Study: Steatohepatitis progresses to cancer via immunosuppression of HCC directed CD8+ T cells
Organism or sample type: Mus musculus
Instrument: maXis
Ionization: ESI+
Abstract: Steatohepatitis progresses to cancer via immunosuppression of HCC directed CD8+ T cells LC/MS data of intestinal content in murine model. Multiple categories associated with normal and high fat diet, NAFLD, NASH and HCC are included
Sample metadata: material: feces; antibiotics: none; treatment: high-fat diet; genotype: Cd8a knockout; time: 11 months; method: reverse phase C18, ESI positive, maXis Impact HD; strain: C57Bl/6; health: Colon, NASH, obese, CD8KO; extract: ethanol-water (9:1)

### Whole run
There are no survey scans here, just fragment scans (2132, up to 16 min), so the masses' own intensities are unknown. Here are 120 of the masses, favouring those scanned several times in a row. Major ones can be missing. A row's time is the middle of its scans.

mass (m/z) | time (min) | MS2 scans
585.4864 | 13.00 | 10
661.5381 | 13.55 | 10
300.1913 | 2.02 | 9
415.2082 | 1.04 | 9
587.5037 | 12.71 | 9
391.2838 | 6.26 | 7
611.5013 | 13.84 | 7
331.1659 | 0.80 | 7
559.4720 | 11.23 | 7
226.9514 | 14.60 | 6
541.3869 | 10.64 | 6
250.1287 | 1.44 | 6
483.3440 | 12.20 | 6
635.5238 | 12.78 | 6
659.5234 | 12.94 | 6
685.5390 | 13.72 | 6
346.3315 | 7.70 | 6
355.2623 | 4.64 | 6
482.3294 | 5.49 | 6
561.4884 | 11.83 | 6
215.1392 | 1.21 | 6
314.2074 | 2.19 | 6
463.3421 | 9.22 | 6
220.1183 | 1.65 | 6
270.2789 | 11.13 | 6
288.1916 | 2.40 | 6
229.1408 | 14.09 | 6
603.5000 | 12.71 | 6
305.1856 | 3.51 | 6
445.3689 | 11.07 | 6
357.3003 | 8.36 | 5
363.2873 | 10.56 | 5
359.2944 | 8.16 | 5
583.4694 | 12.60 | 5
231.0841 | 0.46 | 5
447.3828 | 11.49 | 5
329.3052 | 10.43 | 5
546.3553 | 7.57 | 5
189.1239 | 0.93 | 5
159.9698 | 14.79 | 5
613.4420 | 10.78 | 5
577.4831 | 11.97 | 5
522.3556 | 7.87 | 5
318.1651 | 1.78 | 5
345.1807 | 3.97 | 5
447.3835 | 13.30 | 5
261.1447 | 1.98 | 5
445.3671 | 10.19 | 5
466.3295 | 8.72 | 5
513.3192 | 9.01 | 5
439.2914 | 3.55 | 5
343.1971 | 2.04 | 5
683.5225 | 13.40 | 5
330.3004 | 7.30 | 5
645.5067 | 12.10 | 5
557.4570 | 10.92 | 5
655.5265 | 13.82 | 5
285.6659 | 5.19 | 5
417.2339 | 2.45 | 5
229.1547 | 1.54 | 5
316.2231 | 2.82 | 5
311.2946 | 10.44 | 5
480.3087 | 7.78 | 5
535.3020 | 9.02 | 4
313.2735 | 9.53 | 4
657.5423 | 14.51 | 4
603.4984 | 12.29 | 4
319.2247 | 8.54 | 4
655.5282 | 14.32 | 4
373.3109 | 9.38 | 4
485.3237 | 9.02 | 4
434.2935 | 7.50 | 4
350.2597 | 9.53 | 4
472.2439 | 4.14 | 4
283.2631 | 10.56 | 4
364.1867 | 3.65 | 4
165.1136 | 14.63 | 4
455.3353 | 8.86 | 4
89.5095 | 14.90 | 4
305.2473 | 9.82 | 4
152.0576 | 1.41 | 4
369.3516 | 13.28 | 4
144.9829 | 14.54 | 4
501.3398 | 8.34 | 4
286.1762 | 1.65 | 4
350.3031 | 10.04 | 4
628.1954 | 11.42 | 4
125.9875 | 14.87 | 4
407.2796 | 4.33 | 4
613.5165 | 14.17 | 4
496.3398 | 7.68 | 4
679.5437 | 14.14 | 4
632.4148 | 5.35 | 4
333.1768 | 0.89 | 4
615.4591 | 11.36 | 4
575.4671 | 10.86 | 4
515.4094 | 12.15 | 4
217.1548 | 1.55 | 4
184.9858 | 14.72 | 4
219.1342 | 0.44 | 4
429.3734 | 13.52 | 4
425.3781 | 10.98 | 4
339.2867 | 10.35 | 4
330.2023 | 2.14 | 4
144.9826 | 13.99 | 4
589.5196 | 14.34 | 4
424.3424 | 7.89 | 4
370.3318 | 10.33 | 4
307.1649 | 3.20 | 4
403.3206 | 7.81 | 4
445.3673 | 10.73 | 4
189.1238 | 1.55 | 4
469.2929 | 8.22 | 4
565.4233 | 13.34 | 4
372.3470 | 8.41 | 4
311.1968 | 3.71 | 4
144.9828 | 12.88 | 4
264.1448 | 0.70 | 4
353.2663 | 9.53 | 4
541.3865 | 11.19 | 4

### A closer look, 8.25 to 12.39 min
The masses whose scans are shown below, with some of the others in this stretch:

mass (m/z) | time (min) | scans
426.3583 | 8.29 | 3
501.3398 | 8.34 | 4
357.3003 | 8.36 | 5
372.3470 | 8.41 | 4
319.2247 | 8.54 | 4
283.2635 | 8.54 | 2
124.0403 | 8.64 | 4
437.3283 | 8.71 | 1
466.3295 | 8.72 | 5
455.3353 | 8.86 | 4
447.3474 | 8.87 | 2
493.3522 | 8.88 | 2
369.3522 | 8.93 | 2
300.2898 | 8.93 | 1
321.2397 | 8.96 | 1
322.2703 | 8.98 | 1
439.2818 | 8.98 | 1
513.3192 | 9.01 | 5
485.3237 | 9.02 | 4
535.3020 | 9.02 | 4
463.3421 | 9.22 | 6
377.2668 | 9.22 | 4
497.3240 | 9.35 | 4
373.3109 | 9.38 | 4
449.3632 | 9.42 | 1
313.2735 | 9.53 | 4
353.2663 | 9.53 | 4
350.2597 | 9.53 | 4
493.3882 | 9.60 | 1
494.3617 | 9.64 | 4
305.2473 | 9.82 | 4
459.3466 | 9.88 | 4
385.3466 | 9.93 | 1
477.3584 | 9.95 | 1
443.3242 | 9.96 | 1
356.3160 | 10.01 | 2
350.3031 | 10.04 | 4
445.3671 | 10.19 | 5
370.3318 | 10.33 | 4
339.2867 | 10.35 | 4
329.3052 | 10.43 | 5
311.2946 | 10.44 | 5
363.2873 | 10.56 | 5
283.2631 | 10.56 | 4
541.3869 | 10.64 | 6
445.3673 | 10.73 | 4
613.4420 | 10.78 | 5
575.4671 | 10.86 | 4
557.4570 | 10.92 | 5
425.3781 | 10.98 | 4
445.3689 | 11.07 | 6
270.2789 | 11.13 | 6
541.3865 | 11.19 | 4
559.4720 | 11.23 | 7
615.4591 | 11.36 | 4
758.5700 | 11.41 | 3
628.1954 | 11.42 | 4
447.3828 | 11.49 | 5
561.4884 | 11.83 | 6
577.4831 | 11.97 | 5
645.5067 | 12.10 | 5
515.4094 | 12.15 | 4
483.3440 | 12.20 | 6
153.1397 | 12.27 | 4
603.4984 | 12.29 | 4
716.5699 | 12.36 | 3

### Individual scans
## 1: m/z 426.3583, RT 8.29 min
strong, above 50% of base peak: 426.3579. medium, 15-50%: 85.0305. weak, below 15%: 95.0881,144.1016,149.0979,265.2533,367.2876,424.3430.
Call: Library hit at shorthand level: CAR 18:1 | C25H47NO4 | [M+H]+.

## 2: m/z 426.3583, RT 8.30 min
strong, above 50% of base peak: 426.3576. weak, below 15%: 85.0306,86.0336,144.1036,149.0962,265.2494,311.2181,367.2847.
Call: The precursor loses C3H9N (trimethylamine) to 367.2847. C25H47NO4, seen as [M+H]+: CAR 18:1. Double-bond position and branching are not determined.

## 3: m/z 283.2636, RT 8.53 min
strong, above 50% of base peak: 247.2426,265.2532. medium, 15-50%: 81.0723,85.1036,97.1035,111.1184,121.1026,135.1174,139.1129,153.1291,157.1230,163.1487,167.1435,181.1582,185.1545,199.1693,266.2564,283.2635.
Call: Fragment formulas: 265.2532 C18H33O+, 247.2426 C18H31+, 135.1174 C10H15+. Ion formula C18H35O2+; adduct and structure open. Confidence 1.00.

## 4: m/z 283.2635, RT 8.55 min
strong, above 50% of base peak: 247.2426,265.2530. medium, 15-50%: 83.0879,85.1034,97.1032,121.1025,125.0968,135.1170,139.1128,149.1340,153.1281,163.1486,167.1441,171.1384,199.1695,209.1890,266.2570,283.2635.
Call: Assigned product ions: 265.2530 C18H33O+, 247.2426 C18H31+, 139.1128 C9H15O+. Ion formula C18H35O2+; adduct and structure open. Confidence 1.00.

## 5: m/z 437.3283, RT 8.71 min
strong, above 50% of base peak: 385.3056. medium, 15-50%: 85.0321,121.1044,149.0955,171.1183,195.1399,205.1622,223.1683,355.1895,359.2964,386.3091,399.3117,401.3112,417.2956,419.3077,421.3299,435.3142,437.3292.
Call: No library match. Formula: undetermined. By mass alone: 171.1183 C13H15+.

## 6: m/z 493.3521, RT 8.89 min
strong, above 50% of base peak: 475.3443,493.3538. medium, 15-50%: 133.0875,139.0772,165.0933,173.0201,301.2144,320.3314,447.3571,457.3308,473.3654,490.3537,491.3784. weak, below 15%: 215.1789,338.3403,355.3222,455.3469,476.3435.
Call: Fragment formulas: 475.3443 C29H47O5+, 355.3222 C22H43O3+. Best ion formula, uncertain: C29H49O6+.

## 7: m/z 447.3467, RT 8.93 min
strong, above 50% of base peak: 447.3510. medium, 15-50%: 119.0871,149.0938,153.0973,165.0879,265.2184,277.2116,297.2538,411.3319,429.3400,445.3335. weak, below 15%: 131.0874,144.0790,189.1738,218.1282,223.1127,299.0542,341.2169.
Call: Best ion formula, uncertain: C28H47O4+.

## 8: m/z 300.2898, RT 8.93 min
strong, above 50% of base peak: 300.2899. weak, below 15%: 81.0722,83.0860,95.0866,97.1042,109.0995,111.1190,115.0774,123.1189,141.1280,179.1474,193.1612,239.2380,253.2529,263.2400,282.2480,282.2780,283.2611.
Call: Fragment formulas: 253.2529 C17H33O+, 141.1280 C9H17O+, 95.0866 C7H11+. Ion formula C18H38NO2+; adduct and structure open.

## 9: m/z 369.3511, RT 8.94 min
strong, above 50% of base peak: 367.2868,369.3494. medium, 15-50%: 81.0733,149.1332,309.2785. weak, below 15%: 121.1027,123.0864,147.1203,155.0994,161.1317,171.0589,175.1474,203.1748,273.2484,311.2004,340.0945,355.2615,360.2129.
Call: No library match. Formula: undetermined. By mass alone: 149.1332 C11H17+.

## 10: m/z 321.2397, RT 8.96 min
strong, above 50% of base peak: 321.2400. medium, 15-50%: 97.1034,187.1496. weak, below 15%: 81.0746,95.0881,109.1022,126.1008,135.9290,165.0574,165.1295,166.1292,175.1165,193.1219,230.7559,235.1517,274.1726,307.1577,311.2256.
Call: Ion formula C18H34NaO3+; adduct and structure open. This ion alone may not settle the call.

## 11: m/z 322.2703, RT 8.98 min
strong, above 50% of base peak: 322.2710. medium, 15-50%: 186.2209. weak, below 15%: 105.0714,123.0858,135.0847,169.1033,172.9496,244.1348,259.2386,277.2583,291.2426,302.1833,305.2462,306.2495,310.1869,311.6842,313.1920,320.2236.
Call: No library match. Formula: undetermined. Neutral losses: NH3 to 305.2462.

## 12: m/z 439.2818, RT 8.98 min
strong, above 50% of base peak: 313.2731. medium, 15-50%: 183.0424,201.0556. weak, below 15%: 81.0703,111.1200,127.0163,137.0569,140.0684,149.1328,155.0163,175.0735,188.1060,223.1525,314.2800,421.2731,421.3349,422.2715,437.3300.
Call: Ion C21H44O7P+, likely [M+H]+ of C21H43O7P; structure open.

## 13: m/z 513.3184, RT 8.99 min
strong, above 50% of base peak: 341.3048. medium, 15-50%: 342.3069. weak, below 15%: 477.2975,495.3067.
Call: Ion formula C24H50O9P+; adduct and structure open. A better scan would help confirm this.

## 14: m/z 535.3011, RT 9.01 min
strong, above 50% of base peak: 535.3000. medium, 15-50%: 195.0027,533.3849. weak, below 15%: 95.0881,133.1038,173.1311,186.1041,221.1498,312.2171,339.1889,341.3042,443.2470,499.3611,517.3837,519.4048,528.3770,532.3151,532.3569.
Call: Best ion formula, uncertain: C24H49NaO9P+. A better scan would help confirm this.

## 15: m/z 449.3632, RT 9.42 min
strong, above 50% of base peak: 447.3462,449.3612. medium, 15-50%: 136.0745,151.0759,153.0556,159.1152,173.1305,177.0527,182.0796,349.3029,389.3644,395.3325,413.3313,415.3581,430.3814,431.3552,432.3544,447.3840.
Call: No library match. Formula: undetermined. Neutral losses: H2O to 431.3552, 3 H2O to 395.3325. By mass alone: 153.0556 C8H9O3+.

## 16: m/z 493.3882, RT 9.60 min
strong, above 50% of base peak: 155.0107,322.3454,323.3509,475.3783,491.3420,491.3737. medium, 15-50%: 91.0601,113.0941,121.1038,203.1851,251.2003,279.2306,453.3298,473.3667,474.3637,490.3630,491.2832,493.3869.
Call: Best ion formula, uncertain: C30H53O5+.

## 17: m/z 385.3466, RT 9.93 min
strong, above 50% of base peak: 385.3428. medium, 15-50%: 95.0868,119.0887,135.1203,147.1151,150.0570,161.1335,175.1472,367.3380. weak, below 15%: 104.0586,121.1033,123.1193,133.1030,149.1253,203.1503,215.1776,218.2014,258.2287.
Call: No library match. Formula: undetermined. Neutral losses: H2O to 367.3380. By mass alone: 161.1335 C12H17+, 95.0868 C7H11+.

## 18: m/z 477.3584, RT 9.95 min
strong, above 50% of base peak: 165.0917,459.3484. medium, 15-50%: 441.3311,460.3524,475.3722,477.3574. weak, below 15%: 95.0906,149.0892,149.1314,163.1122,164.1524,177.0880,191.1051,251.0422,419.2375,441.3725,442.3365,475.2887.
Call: Assigned ions: 459.3484 C29H47O4+, 165.0917 C10H13O2+, 163.1122 C11H15O+. Ion formula C29H49O5+; adduct and structure open.

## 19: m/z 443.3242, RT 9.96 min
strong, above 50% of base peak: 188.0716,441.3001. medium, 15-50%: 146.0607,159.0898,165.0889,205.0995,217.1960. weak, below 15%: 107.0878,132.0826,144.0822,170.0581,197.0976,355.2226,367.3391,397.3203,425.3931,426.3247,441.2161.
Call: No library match. Formula: undetermined. Neutral losses: CH2O2 to 397.3203. By mass alone: 144.0822 C10H10N+.

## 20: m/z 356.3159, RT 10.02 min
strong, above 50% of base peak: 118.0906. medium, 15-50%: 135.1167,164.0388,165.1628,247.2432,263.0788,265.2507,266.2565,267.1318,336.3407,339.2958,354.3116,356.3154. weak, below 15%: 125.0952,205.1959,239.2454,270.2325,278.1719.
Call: Best ion formula, uncertain: C21H42NO3+. Much of the strong signal is not assigned to this ion.

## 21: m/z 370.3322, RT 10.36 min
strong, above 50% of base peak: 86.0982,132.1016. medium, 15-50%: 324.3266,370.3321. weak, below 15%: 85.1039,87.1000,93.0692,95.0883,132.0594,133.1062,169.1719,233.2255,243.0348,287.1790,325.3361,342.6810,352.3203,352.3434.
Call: Ion formula C22H44NO3+; adduct and structure open. Confidence 0.99.

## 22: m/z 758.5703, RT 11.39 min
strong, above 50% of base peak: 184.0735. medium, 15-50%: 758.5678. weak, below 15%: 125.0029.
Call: PC 34:2, C42H80NO8P, [M+H]+; phosphatidylcholine by its class-specific fragments.

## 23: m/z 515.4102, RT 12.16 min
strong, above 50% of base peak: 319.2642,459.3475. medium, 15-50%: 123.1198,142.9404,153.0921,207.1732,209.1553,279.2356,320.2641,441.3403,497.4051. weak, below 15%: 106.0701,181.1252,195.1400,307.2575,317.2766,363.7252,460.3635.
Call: Ion formula C33H55O4+; adduct and structure open. Confidence 0.97.

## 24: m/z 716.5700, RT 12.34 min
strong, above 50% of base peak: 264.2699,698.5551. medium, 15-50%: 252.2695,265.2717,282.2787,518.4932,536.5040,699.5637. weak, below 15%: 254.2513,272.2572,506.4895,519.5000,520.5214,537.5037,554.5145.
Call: Ion C40H78NO9+, likely [M+H]+ of C40H77NO9; structure open. Confidence 0.97.

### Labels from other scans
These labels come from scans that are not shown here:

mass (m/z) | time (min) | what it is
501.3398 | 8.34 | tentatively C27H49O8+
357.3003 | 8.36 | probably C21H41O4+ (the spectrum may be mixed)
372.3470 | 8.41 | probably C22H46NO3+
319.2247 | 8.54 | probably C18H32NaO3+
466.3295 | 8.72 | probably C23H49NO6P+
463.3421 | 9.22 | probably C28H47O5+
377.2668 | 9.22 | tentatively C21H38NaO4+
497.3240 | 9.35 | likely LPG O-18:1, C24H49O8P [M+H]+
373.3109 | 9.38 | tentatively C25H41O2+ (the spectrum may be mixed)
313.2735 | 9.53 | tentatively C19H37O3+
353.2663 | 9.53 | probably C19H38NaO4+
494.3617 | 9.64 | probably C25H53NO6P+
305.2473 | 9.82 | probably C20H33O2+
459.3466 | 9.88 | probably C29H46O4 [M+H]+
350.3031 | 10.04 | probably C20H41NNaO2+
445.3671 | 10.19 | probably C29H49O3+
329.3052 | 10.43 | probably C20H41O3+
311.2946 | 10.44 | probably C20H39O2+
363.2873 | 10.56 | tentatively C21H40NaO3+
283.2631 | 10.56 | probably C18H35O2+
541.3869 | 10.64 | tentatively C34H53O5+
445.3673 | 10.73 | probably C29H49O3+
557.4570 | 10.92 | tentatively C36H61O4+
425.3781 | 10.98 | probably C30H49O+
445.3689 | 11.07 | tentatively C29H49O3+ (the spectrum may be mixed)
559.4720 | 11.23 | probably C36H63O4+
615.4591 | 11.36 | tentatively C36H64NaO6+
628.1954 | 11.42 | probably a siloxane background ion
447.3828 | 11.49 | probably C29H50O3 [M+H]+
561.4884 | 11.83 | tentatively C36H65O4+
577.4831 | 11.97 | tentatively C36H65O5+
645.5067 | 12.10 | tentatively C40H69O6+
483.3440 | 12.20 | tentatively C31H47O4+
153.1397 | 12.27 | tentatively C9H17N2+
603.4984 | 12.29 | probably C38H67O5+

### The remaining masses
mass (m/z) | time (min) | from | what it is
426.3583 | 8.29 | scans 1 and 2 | putatively CAR 18:1, C25H47NO4 [M+H]+
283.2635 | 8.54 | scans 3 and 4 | C18H35O2+
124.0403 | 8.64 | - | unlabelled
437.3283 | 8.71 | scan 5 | unlabelled
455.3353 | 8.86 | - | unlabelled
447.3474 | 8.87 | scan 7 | tentatively C28H47O4+
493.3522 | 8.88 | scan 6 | tentatively C29H49O6+
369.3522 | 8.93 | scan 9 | unlabelled
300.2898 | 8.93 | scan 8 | probably C18H38NO2+
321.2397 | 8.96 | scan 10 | probably C18H34NaO3+
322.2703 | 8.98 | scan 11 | unlabelled
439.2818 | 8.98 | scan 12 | probably C21H43O7P [M+H]+
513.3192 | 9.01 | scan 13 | probably C24H50O9P+
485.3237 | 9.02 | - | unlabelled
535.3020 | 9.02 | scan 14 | tentatively C24H49NaO9P+
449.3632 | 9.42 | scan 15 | unlabelled
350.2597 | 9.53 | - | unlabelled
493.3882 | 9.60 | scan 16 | tentatively C30H53O5+
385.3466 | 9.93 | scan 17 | unlabelled
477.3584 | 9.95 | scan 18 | probably C29H49O5+
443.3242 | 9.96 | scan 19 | unlabelled
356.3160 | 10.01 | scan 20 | tentatively C21H42NO3+ (the spectrum may be mixed)
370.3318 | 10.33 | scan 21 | C22H44NO3+
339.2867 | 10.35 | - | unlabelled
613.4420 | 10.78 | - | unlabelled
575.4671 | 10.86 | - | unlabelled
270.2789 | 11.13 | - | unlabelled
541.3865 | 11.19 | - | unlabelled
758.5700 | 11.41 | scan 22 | PC 34:2, C42H80NO8P [M+H]+
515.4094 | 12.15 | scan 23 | C33H55O4+
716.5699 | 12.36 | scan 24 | probably C40H77NO9 [M+H]+